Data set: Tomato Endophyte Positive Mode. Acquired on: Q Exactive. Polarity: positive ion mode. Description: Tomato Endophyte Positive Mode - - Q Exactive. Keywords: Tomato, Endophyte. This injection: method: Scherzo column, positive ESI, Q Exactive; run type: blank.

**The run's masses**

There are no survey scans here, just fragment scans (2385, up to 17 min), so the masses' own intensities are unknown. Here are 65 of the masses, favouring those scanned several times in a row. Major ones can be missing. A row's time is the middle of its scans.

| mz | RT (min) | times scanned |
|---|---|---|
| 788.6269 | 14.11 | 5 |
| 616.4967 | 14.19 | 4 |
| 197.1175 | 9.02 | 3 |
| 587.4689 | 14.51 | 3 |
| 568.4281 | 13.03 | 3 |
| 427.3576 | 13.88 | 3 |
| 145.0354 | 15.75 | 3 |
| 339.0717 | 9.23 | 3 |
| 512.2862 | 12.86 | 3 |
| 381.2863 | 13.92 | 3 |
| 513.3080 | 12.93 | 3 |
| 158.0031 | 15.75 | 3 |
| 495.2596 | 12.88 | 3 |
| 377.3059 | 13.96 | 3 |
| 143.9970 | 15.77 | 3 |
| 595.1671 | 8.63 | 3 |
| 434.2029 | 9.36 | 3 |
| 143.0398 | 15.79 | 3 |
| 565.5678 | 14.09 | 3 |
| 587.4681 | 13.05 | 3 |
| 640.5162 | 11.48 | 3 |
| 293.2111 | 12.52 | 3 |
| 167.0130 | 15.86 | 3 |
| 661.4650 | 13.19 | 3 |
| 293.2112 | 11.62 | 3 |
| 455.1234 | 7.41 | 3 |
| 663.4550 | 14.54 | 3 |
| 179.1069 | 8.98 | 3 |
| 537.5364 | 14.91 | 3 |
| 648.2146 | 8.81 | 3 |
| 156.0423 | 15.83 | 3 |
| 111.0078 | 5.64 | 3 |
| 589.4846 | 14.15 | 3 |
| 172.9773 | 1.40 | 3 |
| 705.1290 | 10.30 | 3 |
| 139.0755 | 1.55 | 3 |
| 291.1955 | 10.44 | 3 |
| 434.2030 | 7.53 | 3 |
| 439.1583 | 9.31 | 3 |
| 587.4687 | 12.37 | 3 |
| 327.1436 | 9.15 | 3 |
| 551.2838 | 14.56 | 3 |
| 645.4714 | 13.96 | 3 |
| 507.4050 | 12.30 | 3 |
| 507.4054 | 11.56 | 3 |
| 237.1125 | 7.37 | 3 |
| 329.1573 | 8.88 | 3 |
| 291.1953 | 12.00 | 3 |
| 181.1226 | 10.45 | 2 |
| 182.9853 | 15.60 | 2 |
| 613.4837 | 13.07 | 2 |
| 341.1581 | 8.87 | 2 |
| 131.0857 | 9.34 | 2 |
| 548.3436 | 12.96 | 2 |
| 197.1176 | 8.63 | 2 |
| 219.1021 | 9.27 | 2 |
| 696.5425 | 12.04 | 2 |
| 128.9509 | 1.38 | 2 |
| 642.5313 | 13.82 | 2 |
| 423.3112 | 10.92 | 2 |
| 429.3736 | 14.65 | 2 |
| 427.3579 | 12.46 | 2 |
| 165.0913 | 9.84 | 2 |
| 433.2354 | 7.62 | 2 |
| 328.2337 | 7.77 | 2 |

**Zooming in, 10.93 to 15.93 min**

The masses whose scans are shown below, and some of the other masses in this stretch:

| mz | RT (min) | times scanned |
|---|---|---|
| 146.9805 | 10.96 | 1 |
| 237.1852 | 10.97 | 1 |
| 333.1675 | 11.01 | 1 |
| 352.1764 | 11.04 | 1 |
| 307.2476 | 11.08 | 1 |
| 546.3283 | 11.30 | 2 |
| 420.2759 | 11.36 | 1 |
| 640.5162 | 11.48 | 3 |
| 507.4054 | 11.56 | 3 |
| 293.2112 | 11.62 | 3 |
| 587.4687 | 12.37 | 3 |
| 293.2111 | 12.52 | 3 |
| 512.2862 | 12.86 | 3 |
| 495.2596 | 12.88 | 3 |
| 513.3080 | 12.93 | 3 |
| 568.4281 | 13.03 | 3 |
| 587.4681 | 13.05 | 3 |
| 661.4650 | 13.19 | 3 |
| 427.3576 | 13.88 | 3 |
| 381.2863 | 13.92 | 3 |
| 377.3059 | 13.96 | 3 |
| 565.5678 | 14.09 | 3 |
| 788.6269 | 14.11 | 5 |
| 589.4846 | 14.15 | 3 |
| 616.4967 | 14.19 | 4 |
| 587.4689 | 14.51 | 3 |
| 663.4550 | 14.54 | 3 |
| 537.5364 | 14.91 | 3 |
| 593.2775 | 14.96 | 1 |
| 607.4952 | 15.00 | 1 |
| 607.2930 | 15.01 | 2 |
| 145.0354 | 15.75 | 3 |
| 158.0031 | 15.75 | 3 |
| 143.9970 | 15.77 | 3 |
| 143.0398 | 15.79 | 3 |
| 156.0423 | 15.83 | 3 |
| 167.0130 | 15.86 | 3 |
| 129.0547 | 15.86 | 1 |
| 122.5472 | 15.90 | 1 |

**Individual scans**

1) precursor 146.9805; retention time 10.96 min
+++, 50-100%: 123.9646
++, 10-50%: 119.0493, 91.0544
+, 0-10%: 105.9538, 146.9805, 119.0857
No annotation.

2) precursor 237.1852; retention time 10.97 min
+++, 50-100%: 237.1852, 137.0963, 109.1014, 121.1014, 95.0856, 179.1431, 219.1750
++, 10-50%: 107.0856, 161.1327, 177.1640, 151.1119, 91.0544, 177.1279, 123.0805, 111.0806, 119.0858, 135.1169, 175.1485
Composition C15H25O2+; not identified further.
Peak assignments: 91.0544 C7H7+; 95.0856 C7H11+; 107.0856 C8H11+; 109.1014 C8H13+; 111.0806 C7H11O+; 119.0858 C9H11+; 121.1014 C9H13+; 123.0805 C8H11O+; 135.1169 C10H15+; 137.0963 C9H13O+; 151.1119 C10H15O+ (C5H10O lost); 161.1327 C12H17+ (C3H8O2 lost); 175.1485 C13H19+ (C2H6O2 lost); 177.1279 C12H17O+ (C3H8O lost); 177.1640 C13H21+ (C2H4O2 lost); 179.1431 C12H19O+ (C3H6O lost); 219.1750 C15H23O+ (H2O lost); 237.1852 C15H25O2+ precursor

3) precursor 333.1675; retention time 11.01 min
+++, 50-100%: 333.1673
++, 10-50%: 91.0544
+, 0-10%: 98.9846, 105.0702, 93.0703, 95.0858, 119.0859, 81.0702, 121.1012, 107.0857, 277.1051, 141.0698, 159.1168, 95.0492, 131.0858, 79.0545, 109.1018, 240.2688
Tentative composition C17H26NaO5+.
Peak assignments: 79.0545 C6H7+; 81.0702 C6H9+; 91.0544 C7H7+; 93.0703 C7H9+; 95.0492 C6H7O+; 95.0858 C7H11+; 105.0702 C8H9+; 107.0857 C8H11+; 109.1018 C8H13+; 119.0859 C9H11+; 121.1012 C9H13+; 131.0858 C10H11+; 141.0698 C11H9+; 159.1168 C12H15+; 277.1051 C13H18NaO5+ (C4H8 lost); 333.1673 C17H26NaO5+ precursor

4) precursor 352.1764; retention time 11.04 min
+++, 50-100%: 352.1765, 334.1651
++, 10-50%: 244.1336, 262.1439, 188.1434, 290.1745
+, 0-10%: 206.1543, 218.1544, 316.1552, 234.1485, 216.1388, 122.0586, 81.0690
Composition C18H26NO6+; not identified further.
Peak assignments: 188.1434 C13H18N+; 206.1543 C13H20NO+; 216.1388 C14H18NO+; 218.1544 C14H20NO+; 234.1485 C14H20NO2+; 244.1336 C15H18NO2+; 262.1439 C15H20NO3+ (C3H6O3 lost); 290.1745 C17H24NO3+ (CH2O3 lost); 316.1552 C18H22NO4+ (2 H2O lost); 334.1651 C18H24NO5+ (H2O lost); 352.1765 C18H26NO6+ precursor

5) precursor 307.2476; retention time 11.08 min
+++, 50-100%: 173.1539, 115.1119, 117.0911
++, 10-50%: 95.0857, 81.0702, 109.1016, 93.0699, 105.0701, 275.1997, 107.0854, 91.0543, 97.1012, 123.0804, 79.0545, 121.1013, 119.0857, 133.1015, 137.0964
C16H35O5+; most likely C16H34O5 as [M+H]+. No structure assigned.
Peak assignments: 79.0545 C6H7+; 81.0702 C6H9+; 91.0543 C7H7+; 93.0699 C7H9+; 95.0857 C7H11+; 97.1012 C7H13+; 105.0701 C8H9+; 107.0854 C8H11+; 109.1016 C8H13+; 115.1119 C7H15O+; 117.0911 C6H13O2+; 119.0857 C9H11+; 121.1013 C9H13+; 123.0804 C8H11O+; 133.1015 C10H13+; 137.0964 C9H13O+; 173.1539 C10H21O2+
Ranked candidates for C16H34O5 [M+H]+: CCCCOCC(C)OCC(C)OCC(C)OCC(C)O 23%; 2-[2-[2-(2-butoxypropoxy)propoxy]propoxy]propan-1-ol, CCCCOC(C)COC(C)COC(C)COC(C)CO 7%; not listed 70%

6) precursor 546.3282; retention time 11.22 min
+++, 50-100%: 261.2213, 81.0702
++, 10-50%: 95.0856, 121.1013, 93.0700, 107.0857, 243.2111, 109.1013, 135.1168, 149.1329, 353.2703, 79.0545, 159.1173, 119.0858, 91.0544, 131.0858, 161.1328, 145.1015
C27H48NO10+; most likely C27H44O10 as [M+NH4]+. No structure assigned.
Peak assignments: 79.0545 C6H7+; 81.0702 C6H9+; 91.0544 C7H7+; 93.0700 C7H9+; 95.0856 C7H11+; 107.0857 C8H11+; 109.1013 C8H13+; 119.0858 C9H11+; 121.1013 C9H13+; 131.0858 C10H11+; 135.1168 C10H15+; 145.1015 C11H13+; 149.1329 C11H17+; 159.1173 C12H15+; 161.1328 C12H17+; 243.2111 C18H27+; 261.2213 C18H29O+; 353.2703 C21H37O4+

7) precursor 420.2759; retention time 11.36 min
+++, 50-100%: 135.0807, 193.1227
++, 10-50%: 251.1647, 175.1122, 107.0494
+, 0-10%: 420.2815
Likely CC(O)COc1ccc(C(C)(C)c2ccc(OCC(C)OCC(C)O)cc2)cc1 (C24H34O5, [M+NH4]+).
Peak assignments: 107.0494 C7H7O+; 135.0807 C9H11O+; 175.1122 C12H15O+; 193.1227 C12H17O2+; 251.1647 C15H23O3+
Ranked candidates for C24H34O5 [M+NH4]+: CC(O)COc1ccc(C(C)(C)c2ccc(OCC(C)OCC(C)O)cc2)cc1 72%; not listed 28%

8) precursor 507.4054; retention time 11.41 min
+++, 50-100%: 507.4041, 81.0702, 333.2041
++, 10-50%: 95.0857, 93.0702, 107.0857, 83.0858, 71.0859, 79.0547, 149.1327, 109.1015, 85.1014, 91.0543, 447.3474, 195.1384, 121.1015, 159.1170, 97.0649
By mass alone: 159.1170 C12H15+, 149.1327 C11H17+, 121.1015 C9H13+, 109.1015 C8H13+, 107.0857 C8H11+, 97.0649 C6H9O+, 95.0857 C7H11+, 93.0702 C7H9+, 91.0543 C7H7+, 85.1014 C6H13+, 83.0858 C6H11+, 81.0702 C6H9+, 79.0547 C6H7+, 71.0859 C5H11+. Commonly read as 91.0543 (benzyl or tropylium), though other structures fit.

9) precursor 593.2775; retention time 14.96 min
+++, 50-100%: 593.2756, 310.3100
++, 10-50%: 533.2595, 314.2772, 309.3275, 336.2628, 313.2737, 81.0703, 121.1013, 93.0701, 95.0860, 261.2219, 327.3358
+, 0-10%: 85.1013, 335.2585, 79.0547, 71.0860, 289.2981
By mass alone: 121.1013 C9H13+, 95.0860 C7H11+, 93.0701 C7H9+, 85.1013 C6H13+, 81.0703 C6H9+, 79.0547 C6H7+, 71.0860 C5H11+.

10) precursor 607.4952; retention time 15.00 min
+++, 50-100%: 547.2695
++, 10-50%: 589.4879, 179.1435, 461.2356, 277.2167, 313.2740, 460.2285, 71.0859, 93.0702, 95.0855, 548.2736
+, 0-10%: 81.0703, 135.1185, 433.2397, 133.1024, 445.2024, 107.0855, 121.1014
Tentative composition C37H67O6+. Another ion of the same compound would help confirm this.

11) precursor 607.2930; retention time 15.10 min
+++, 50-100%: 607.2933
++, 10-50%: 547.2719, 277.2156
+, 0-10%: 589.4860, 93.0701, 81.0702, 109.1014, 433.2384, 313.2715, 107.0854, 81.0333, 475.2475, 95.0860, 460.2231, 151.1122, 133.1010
C36H39N4O5+; most likely C36H38N4O5 as [M+H]+. No structure assigned.
Peak assignments: 81.0333 C5H5O+; 81.0702 C6H9+; 93.0701 C7H9+; 95.0860 C7H11+; 107.0854 C8H11+; 109.1014 C8H13+; 133.1010 C10H13+; 151.1122 C10H15O+; 460.2231 C27H30N3O4+; 547.2719 C34H35N4O3+ (C2H4O2 lost); 607.2933 C36H39N4O5+ precursor

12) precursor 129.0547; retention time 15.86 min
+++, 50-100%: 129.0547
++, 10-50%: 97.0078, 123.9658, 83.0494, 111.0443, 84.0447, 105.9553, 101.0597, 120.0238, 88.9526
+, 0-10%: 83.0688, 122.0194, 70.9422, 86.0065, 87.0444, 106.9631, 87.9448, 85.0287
Tentative composition C6H9O3+.

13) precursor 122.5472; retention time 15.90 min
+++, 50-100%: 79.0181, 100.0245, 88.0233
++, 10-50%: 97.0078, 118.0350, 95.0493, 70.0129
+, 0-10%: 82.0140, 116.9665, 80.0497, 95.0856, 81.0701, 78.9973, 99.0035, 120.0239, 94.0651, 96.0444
No confident match or formula.

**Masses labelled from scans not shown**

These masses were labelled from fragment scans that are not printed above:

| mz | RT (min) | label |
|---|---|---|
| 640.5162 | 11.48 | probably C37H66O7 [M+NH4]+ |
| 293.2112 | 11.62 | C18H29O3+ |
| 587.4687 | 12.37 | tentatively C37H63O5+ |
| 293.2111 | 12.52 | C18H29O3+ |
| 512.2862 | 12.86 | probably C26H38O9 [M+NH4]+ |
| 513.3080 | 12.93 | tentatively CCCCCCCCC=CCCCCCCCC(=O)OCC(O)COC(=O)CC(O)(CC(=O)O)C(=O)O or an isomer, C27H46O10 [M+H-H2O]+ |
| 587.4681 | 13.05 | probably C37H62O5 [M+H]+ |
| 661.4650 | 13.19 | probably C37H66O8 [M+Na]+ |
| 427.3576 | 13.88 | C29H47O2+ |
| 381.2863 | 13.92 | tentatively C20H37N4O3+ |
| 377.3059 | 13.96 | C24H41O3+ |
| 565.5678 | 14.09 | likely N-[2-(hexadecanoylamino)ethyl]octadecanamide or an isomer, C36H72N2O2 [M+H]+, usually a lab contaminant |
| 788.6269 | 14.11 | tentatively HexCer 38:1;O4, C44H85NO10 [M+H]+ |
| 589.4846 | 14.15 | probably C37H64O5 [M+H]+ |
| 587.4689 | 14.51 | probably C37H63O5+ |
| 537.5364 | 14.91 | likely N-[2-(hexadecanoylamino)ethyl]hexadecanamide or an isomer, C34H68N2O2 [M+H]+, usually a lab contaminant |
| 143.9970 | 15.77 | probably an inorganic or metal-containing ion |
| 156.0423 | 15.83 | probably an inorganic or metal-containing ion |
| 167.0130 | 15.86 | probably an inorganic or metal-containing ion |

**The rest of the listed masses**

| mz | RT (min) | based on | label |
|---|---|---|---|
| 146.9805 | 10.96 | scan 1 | unlabelled |
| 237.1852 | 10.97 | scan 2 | C15H25O2+ |
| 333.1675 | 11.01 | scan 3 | tentatively C17H26NaO5+ |
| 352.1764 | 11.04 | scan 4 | C18H26NO6+ |
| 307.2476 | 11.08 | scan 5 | probably C16H34O5 [M+H]+ |
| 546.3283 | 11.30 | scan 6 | probably C27H44O10 [M+NH4]+ |
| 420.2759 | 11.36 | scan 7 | likely CC(O)COc1ccc(C(C)(C)c2ccc(OCC(C)OCC(C)O)cc2)cc1, C24H34O5 [M+NH4]+, usually a lab contaminant |
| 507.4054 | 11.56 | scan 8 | unlabelled |
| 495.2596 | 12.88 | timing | probably [M+H]+ of the molecule that gives 512.2862 (C26H38O9) |
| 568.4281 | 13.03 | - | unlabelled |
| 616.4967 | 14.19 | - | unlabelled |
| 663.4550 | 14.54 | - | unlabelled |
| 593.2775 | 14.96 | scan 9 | unlabelled |
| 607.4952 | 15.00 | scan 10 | tentatively C37H67O6+ |
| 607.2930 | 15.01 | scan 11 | probably C36H38N4O5 [M+H]+ |
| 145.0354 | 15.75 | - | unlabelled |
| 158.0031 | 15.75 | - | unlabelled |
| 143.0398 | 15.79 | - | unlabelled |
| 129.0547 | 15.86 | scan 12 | tentatively C6H9O3+ |
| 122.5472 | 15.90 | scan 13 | unlabelled |

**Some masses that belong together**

- At 12.86 min, 2 masses probably come from one molecule, C26H38O9: 512.2862 [M+NH4]+ and 495.2596 [M+H]+.